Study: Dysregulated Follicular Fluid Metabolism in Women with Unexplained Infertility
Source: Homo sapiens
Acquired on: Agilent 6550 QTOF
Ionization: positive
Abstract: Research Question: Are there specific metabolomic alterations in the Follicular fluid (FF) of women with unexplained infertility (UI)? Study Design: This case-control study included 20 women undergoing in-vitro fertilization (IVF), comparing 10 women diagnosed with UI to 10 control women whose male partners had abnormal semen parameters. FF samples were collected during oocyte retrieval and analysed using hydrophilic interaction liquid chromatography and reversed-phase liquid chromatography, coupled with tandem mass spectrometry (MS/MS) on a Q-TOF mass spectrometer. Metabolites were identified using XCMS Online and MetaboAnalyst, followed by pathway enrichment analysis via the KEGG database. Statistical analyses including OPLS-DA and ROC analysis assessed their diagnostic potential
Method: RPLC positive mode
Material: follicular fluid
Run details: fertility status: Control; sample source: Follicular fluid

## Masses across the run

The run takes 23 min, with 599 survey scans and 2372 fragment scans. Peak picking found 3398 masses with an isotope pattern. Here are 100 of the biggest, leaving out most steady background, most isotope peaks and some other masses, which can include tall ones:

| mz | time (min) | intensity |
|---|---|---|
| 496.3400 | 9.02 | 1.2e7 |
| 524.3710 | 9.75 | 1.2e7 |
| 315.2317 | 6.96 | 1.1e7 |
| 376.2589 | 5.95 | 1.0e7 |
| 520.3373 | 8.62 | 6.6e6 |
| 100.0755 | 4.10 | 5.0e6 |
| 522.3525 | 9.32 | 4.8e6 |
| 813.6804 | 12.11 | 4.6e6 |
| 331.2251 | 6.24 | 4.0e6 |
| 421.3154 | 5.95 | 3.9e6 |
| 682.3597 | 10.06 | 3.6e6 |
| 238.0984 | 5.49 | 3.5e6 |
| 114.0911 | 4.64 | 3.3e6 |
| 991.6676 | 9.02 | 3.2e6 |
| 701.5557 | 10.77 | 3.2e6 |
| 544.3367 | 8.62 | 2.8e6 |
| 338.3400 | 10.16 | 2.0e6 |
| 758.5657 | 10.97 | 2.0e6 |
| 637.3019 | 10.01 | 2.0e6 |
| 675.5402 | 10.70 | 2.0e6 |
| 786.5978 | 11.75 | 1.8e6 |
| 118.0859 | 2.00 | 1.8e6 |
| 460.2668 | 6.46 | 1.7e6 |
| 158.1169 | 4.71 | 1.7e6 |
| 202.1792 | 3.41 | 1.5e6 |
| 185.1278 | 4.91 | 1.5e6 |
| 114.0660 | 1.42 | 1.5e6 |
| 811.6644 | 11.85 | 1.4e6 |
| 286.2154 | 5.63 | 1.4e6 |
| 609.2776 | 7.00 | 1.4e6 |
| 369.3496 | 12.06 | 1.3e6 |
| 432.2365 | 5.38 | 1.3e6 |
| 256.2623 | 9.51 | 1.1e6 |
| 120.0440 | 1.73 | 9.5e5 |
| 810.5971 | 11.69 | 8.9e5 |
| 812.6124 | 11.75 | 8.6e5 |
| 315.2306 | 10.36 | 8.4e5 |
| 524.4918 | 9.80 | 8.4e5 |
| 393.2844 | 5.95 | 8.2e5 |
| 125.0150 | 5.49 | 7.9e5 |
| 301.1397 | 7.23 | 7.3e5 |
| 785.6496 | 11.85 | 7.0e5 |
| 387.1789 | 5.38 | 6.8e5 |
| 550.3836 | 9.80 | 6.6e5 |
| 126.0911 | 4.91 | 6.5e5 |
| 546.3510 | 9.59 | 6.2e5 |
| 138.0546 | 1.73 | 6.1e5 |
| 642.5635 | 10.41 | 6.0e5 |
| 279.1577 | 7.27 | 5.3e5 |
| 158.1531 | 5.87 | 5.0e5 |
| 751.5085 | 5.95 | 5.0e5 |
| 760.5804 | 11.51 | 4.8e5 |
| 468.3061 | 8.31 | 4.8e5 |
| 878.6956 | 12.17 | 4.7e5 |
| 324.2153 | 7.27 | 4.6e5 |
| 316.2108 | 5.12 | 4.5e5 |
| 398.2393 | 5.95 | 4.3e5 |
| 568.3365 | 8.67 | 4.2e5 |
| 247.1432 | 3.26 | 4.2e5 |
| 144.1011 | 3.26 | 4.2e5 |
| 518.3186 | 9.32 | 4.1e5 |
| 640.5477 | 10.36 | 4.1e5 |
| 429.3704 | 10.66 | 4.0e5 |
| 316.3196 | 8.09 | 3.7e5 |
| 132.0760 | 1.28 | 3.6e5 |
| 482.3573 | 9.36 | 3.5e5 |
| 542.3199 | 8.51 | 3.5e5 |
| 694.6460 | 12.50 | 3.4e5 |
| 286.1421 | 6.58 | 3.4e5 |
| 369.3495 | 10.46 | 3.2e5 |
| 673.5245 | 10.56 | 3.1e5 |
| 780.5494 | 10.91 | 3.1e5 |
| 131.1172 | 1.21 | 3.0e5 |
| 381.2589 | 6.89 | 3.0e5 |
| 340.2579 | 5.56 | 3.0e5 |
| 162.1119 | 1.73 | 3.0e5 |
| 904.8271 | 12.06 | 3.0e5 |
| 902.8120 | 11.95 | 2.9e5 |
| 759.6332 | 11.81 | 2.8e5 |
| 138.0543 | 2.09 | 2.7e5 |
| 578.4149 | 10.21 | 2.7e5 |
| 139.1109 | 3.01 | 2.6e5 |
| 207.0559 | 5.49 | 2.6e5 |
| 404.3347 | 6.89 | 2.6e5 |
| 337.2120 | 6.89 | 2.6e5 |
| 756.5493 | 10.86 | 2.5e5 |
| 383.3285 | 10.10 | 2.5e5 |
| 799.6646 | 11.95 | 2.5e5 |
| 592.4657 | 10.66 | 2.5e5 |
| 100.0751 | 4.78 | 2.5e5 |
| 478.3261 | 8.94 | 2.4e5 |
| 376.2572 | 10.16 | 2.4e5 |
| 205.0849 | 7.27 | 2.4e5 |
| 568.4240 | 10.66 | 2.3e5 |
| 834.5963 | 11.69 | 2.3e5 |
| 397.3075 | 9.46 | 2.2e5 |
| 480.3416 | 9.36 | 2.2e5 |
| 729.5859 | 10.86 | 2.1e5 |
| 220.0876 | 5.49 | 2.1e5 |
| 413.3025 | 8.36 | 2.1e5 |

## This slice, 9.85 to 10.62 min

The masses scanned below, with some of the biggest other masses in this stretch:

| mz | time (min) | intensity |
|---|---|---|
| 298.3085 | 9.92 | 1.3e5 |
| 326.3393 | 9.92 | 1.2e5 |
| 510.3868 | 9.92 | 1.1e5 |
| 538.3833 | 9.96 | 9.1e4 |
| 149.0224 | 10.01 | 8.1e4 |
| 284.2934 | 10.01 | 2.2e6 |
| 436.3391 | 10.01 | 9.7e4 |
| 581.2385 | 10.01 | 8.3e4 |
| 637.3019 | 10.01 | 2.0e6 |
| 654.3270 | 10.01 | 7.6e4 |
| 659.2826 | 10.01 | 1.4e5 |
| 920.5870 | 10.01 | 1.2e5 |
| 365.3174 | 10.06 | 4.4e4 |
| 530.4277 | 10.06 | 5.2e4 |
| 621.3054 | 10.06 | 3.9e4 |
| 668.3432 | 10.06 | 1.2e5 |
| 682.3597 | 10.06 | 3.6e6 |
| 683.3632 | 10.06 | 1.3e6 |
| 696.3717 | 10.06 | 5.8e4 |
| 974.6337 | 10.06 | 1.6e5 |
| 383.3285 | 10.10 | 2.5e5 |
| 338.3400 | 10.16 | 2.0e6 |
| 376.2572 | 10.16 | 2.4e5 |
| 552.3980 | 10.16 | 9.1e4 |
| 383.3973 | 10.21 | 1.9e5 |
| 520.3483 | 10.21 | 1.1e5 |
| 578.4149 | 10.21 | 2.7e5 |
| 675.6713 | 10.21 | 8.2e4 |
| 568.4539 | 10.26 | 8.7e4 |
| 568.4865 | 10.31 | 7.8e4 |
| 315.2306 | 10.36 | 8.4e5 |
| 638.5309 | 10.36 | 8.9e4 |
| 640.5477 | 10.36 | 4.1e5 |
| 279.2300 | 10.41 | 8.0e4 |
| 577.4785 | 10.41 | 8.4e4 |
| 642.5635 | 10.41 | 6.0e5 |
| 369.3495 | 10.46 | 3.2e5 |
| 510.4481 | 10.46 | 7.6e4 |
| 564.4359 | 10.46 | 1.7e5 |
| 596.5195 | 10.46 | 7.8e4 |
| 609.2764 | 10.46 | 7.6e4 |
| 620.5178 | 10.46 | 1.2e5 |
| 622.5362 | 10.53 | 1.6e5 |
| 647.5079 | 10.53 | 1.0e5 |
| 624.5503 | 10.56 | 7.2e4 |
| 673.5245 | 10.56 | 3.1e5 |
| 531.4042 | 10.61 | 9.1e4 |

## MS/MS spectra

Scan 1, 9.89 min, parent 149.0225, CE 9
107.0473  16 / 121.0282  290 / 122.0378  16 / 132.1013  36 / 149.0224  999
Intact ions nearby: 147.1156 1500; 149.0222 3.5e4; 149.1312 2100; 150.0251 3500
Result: Composition C8H5O3+; not identified further. This scan alone may not settle the call. Confidence 0.96.
Annotated peaks: 121.0282 C7H5O2+ (CO lost); 149.0224 C8H5O3+ precursor

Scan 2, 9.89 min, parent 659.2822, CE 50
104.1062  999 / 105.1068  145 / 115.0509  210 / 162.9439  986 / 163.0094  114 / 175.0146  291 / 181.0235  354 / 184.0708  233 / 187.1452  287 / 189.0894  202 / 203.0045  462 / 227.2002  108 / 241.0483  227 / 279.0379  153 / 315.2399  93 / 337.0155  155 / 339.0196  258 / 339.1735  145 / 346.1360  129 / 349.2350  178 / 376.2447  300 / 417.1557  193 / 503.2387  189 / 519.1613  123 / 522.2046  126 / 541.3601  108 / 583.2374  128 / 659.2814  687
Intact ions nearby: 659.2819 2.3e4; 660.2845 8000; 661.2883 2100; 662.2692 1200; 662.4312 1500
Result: Ion formula probably C33H50NaO8P2+. Another ion of the same compound would help confirm this.

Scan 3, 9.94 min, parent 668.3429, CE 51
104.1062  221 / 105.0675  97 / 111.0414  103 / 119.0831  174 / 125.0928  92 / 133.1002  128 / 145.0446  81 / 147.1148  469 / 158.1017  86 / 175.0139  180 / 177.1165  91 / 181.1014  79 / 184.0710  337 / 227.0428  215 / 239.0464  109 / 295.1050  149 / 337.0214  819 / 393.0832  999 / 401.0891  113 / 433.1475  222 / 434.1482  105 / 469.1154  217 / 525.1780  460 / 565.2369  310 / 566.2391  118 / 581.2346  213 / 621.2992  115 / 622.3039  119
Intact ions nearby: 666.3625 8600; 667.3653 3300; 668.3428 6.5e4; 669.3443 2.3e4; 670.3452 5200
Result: Fragments with one fitting formula: 133.1002 C10H13+, 104.1062 C5H14NO+. No confident formula. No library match.

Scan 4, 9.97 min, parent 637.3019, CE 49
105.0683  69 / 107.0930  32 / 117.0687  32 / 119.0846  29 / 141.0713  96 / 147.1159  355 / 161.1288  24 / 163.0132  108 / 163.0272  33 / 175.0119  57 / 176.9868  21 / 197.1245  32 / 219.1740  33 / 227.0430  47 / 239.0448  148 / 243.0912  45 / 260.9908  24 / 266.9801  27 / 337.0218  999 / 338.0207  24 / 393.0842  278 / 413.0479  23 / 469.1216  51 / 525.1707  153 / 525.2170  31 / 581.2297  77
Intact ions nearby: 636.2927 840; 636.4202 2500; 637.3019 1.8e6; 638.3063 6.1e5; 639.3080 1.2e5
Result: Elutes with scan 2, and the two masses fit one molecule, C33H50O8P2, as [M+Na]+ there and [M+H]+ here. That would make the ion C33H51O8P2+.
Ranked candidates for C33H50O8P2 [M+H]+: 0.26 CC(C)(C)c1ccc(OP2(=O)OCC3(CO2)COP(=O)(Oc2ccc(C(C)(C)C)cc2C(C)(C)C)OC3)c(C(C)(C)C)c1; 0.07 CC(C)(C)c1cccc(C(C)(C)C)c1OP1(=O)OCC2(CO1)COP(=O)(Oc1c(C(C)(C)C)cccc1C(C)(C)C)OC2 (in silico); 0.67 other
Annotated peaks: 105.0683 C8H9+; 147.1159 C11H15+; 239.0448 C11H12O4P+; 393.0842 C15H23O8P2+

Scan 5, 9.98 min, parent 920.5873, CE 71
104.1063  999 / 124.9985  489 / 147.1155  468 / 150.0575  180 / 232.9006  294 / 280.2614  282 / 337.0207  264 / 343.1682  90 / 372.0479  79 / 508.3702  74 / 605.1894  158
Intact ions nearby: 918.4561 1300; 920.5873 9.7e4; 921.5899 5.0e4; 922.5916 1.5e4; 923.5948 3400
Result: Fragments with one fitting formula: 147.1155 C11H15+, 104.1063 C5H14NO+. No confident formula. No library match.

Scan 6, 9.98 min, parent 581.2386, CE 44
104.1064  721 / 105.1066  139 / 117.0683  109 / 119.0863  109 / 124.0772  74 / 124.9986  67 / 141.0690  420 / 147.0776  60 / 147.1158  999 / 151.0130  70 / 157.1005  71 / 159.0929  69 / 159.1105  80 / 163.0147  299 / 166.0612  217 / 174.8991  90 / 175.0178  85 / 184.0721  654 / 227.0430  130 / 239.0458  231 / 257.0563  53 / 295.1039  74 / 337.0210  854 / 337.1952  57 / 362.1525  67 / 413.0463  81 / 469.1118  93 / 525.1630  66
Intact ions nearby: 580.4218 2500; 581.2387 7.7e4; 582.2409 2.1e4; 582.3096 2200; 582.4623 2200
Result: Fragments with one fitting formula: 157.1005 C12H13+, 147.1158 C11H15+, 141.0690 C11H9+, 117.0683 C9H9+, 104.1064 C5H14NO+. No confident formula. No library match.

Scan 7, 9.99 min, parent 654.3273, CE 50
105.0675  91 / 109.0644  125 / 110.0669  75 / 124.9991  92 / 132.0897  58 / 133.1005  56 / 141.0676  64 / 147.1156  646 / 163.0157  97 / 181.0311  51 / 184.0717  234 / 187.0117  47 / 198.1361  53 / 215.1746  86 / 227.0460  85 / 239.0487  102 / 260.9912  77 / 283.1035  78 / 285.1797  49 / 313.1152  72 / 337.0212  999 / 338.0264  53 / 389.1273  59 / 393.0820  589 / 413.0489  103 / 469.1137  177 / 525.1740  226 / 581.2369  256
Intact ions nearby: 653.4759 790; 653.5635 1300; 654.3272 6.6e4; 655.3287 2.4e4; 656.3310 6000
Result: Elutes with scan 2, and the two masses fit one molecule, C33H50O8P2, as [M+Na]+ there and [M+NH4]+ here. The ion is then C33H54NO8P2+.
Annotated peaks: 109.0644 C7H9O+; 124.9991 C2H6O4P+; 133.1005 C10H13+; 141.0676 C4H14O3P+; 147.1156 C11H15+; 184.0717 C5H15NO4P+; 227.0460 C10H12O4P+; 260.9912 C5H11O8P2+; 285.1797 C12H30O5P+; 337.0212 C11H15O8P2+; 393.0820 C15H23O8P2+; 469.1137 C21H27O8P2+ (C12H27N lost); 525.1740 C25H35O8P2+ (C8H19N lost); 581.2369 C29H43O8P2+ (C4H11N lost)

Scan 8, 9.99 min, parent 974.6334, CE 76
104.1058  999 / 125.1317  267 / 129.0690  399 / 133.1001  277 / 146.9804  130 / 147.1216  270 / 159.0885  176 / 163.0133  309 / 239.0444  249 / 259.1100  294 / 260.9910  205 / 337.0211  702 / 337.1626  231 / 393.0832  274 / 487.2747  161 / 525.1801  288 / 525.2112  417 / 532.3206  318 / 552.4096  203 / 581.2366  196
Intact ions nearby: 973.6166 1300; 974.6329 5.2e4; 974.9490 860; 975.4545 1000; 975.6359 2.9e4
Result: Fragments with one fitting formula: 133.1001 C10H13+, 129.0690 C10H9+, 125.1317 C9H17+, 104.1058 C5H14NO+. No confident formula. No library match.

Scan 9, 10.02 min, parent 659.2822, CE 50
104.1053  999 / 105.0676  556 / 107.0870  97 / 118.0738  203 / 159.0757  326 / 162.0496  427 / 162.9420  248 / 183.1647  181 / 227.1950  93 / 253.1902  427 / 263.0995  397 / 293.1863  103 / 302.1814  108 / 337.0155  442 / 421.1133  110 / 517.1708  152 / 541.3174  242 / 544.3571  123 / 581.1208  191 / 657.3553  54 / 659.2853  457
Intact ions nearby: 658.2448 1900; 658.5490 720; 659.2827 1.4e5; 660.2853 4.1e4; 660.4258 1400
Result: Ion formula probably C33H50NaO8P2+. Another ion of the same compound would help confirm this.

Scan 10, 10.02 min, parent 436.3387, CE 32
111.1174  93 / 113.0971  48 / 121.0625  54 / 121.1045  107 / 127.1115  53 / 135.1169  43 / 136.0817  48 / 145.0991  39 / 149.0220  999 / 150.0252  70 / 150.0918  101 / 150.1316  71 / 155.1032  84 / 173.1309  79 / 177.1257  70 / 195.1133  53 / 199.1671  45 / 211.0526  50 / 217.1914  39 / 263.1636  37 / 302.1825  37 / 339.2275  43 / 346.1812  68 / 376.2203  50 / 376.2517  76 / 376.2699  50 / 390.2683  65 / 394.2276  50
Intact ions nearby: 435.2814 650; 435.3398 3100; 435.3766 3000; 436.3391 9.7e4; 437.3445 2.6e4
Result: Ion formula probably C26H46NO4+. Confidence 0.65. Class: Benzene and substituted derivatives.
Annotated peaks: 127.1115 C8H15O+; 135.1169 C10H15+; 149.0220 C8H5O3+; 173.1309 C13H17+; 177.1257 C12H17O+; 199.1671 C12H23O2+

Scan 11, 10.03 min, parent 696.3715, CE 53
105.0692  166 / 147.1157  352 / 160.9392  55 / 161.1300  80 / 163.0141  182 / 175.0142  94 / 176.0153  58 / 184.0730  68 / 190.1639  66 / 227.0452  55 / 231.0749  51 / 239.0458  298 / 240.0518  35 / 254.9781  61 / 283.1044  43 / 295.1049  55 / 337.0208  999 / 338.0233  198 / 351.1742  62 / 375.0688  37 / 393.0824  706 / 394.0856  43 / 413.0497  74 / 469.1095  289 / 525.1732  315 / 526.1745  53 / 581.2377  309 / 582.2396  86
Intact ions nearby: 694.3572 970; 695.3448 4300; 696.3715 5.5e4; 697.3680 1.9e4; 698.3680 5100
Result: Fragments with one fitting formula: 147.1157 C11H15+, 105.0692 C8H9+. No confident formula. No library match.

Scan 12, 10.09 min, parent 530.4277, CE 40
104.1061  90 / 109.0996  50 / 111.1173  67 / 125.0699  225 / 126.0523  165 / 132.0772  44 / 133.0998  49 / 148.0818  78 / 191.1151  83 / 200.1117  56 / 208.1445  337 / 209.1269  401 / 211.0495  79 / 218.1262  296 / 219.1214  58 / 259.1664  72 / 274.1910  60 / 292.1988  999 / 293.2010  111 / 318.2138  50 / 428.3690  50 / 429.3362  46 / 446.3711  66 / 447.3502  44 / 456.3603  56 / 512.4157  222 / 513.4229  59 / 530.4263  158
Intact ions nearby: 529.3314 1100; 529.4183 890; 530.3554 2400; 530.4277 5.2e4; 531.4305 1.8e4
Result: Losses from the precursor: H2O to 512.4157. Formula candidates: C32H56N3O3+ 0.70. Top candidate: [M+H]+ of C32H55N3O3. Assuming C32H56N3O3+: fragments: 512.4157 C32H54N3O2+, 446.3711 C27H48N3O2+, 318.2138 C18H28N3O2+, 292.1988 C16H26N3O2+, 218.1262 C12H16N3O+, 209.1269 C11H17N2O2+, 133.0998 C10H13+, 125.0699 C6H9N2O+, 109.0996 C8H13+, 104.1061 C5H14NO+. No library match.

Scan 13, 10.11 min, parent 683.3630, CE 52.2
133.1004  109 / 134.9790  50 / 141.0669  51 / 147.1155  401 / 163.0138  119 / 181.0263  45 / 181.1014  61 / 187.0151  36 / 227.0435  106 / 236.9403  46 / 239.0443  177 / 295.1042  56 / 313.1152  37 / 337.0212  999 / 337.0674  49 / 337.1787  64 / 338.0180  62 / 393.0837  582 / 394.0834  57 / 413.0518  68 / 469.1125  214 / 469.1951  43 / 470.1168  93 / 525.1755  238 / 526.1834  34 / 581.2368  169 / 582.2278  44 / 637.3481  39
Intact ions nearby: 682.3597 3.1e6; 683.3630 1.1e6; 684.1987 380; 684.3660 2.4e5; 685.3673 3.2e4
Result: Fragments with one fitting formula: 147.1155 C11H15+, 133.1004 C10H13+. No confident formula. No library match.

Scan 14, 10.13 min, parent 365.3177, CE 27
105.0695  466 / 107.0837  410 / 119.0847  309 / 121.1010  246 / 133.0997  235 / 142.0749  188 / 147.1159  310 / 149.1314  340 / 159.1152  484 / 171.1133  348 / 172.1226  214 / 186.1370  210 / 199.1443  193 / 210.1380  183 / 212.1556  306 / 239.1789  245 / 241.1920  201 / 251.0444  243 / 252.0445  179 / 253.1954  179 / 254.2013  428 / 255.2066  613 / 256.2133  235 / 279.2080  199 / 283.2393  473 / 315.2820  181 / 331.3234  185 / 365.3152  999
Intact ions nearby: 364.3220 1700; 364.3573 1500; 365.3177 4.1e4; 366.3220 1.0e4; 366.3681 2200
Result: Fragments with one fitting formula: 159.1152 C12H15+, 149.1314 C11H17+, 147.1159 C11H15+, 133.0997 C10H13+, 121.1010 C9H13+, 119.0847 C9H11+, 105.0695 C8H9+. No confident formula. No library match.

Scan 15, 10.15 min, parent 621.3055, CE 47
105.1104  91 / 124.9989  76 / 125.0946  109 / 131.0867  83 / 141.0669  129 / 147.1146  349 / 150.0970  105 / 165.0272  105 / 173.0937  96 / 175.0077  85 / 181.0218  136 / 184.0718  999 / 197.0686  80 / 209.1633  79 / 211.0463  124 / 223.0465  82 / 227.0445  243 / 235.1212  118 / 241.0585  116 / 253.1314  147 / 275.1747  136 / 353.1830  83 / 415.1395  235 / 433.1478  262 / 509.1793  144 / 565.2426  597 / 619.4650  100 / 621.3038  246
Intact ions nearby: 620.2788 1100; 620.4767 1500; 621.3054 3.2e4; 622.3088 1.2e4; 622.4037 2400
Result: Losses from the precursor: C4H8 to 565.2426. No confident formula. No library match.

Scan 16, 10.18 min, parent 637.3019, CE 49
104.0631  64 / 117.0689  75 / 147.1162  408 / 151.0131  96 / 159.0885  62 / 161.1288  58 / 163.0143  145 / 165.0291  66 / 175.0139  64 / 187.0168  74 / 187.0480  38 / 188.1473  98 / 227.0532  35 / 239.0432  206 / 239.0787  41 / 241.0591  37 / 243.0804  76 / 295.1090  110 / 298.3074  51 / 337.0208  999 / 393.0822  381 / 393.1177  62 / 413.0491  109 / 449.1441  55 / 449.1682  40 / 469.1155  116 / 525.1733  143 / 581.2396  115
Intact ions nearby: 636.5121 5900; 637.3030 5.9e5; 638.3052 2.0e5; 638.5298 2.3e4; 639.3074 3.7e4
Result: This mass peaks at the same time as that of scan 2, and together they fit one molecule, C33H50O8P2, as [M+Na]+ there and [M+H]+ here. So this ion is probably C33H51O8P2+.
Ranked candidates for C33H50O8P2 [M+H]+: 0.25 CC(C)(C)c1ccc(OP2(=O)OCC3(CO2)COP(=O)(Oc2ccc(C(C)(C)C)cc2C(C)(C)C)OC3)c(C(C)(C)C)c1; 0.07 CC(C)(C)c1cccc(C(C)(C)C)c1OP1(=O)OCC2(CO1)COP(=O)(Oc1c(C(C)(C)C)cccc1C(C)(C)C)OC2 (in silico); 0.68 other
Annotated peaks: 117.0689 C9H9+; 147.1162 C11H15+; 163.0143 C5H8O4P+; 165.0291 C5H10O4P+; 175.0139 C6H8O4P+; 239.0432 C4H17O7P2+; 337.0208 C11H15O8P2+; 393.0822 C15H23O8P2+; 449.1441 C19H31O8P2+ (C14H20 lost); 469.1155 C21H27O8P2+ (C12H24 lost); 581.2396 C29H43O8P2+ (C4H8 lost)

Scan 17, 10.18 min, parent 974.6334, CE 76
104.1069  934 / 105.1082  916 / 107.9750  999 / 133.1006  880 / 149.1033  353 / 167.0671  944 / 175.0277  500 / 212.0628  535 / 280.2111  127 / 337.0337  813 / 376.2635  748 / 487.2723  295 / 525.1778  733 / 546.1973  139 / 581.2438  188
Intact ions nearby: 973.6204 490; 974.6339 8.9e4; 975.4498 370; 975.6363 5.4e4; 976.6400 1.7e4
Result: Fragments with one fitting formula: 133.1006 C10H13+, 104.1069 C5H14NO+. No confident formula. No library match.

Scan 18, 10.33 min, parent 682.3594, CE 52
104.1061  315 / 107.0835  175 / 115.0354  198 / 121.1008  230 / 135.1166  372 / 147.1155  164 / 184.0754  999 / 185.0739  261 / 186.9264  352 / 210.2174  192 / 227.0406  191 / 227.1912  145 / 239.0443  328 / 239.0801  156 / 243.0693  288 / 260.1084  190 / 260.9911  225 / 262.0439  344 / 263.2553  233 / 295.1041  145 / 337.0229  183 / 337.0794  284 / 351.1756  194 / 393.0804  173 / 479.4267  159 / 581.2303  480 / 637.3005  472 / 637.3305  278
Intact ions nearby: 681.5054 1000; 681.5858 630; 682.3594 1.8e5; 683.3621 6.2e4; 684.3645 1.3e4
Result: Losses from the precursor: C2H7N to 637.3005. Fragments with one fitting formula: 147.1155 C11H15+, 135.1166 C10H15+, 121.1008 C9H13+, 104.1061 C5H14NO+. No confident formula. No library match.

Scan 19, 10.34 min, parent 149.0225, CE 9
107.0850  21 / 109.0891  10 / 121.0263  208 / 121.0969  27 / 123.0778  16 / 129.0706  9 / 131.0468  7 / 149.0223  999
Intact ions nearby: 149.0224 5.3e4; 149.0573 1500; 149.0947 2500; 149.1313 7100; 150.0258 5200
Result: This mass peaks at the same time as that of scan 10, which has this ion among its fragments, so it may be a piece formed before the scan. Going by this scan only: Ion formula probably C8H5O3+. This scan alone may not settle the call.

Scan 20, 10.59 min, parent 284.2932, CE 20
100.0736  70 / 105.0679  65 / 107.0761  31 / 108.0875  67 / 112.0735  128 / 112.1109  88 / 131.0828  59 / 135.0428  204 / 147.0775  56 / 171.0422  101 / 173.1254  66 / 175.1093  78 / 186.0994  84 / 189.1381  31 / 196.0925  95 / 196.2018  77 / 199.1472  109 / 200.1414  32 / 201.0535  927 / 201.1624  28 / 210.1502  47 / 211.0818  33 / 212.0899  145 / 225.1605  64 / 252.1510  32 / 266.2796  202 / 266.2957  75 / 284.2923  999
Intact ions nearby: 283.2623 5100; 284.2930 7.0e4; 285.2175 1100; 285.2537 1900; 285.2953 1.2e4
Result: Ion formula probably C18H38NO+. Much of the strong signal is not assigned to this ion.

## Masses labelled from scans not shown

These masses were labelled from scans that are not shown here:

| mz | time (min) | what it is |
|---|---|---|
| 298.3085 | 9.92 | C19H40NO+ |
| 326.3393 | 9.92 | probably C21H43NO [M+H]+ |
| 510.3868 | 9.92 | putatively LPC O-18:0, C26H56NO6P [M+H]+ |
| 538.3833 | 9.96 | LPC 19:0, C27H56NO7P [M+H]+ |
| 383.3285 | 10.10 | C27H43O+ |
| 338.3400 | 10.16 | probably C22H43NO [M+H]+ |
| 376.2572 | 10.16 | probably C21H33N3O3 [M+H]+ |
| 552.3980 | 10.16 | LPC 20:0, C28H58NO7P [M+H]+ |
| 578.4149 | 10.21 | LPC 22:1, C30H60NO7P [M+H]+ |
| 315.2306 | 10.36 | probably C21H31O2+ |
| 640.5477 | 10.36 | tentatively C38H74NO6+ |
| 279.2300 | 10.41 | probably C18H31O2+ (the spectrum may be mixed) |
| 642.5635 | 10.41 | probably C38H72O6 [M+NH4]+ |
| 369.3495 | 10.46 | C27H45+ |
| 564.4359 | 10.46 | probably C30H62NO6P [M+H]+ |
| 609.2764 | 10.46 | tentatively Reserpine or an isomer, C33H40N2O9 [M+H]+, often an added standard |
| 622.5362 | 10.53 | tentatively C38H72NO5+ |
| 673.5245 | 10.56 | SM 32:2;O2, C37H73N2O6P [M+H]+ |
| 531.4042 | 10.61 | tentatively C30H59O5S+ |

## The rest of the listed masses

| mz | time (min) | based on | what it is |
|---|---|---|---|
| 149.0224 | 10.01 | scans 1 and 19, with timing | C8H5O3+, probably an in-source fragment of the molecule that gives 436.3391 (tentatively C26H46NO4+) |
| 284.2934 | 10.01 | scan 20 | tentatively C18H38NO+ (the spectrum may be mixed) |
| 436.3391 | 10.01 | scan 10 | tentatively C26H46NO4+ |
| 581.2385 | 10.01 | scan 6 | unknown |
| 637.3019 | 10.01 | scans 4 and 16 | tentatively C33H51O8P2+, which with 659.2826 and 654.3270 fits [M+H]+ of C33H50O8P2 |
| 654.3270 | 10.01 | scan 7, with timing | probably [M+NH4]+ of the molecule that gives 637.3019 (tentatively C33H50O8P2) |
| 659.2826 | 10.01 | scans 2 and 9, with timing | probably [M+Na]+ of the molecule that gives 637.3019 (tentatively C33H50O8P2) |
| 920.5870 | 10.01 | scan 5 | unknown |
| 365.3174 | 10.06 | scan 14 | unknown |
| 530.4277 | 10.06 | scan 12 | unknown |
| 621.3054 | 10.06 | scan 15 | unknown |
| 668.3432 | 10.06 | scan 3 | unknown |
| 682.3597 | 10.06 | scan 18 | unknown |
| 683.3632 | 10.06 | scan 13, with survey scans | probably an isotope peak of 682.3597 |
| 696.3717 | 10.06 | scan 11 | unknown |
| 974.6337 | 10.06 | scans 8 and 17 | unknown |
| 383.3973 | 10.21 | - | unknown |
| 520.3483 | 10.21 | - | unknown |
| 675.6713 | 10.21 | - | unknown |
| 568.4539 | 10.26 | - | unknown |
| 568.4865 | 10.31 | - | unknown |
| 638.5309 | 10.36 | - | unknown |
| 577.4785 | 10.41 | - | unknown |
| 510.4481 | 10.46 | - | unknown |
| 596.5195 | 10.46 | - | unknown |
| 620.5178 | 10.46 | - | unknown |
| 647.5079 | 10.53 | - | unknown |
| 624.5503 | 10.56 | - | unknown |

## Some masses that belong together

- At 10.01 min, 3 masses probably come from one molecule, C33H50O8P2: 637.3019 [M+H]+, 659.2826 [M+Na]+ and 654.3270 [M+NH4]+.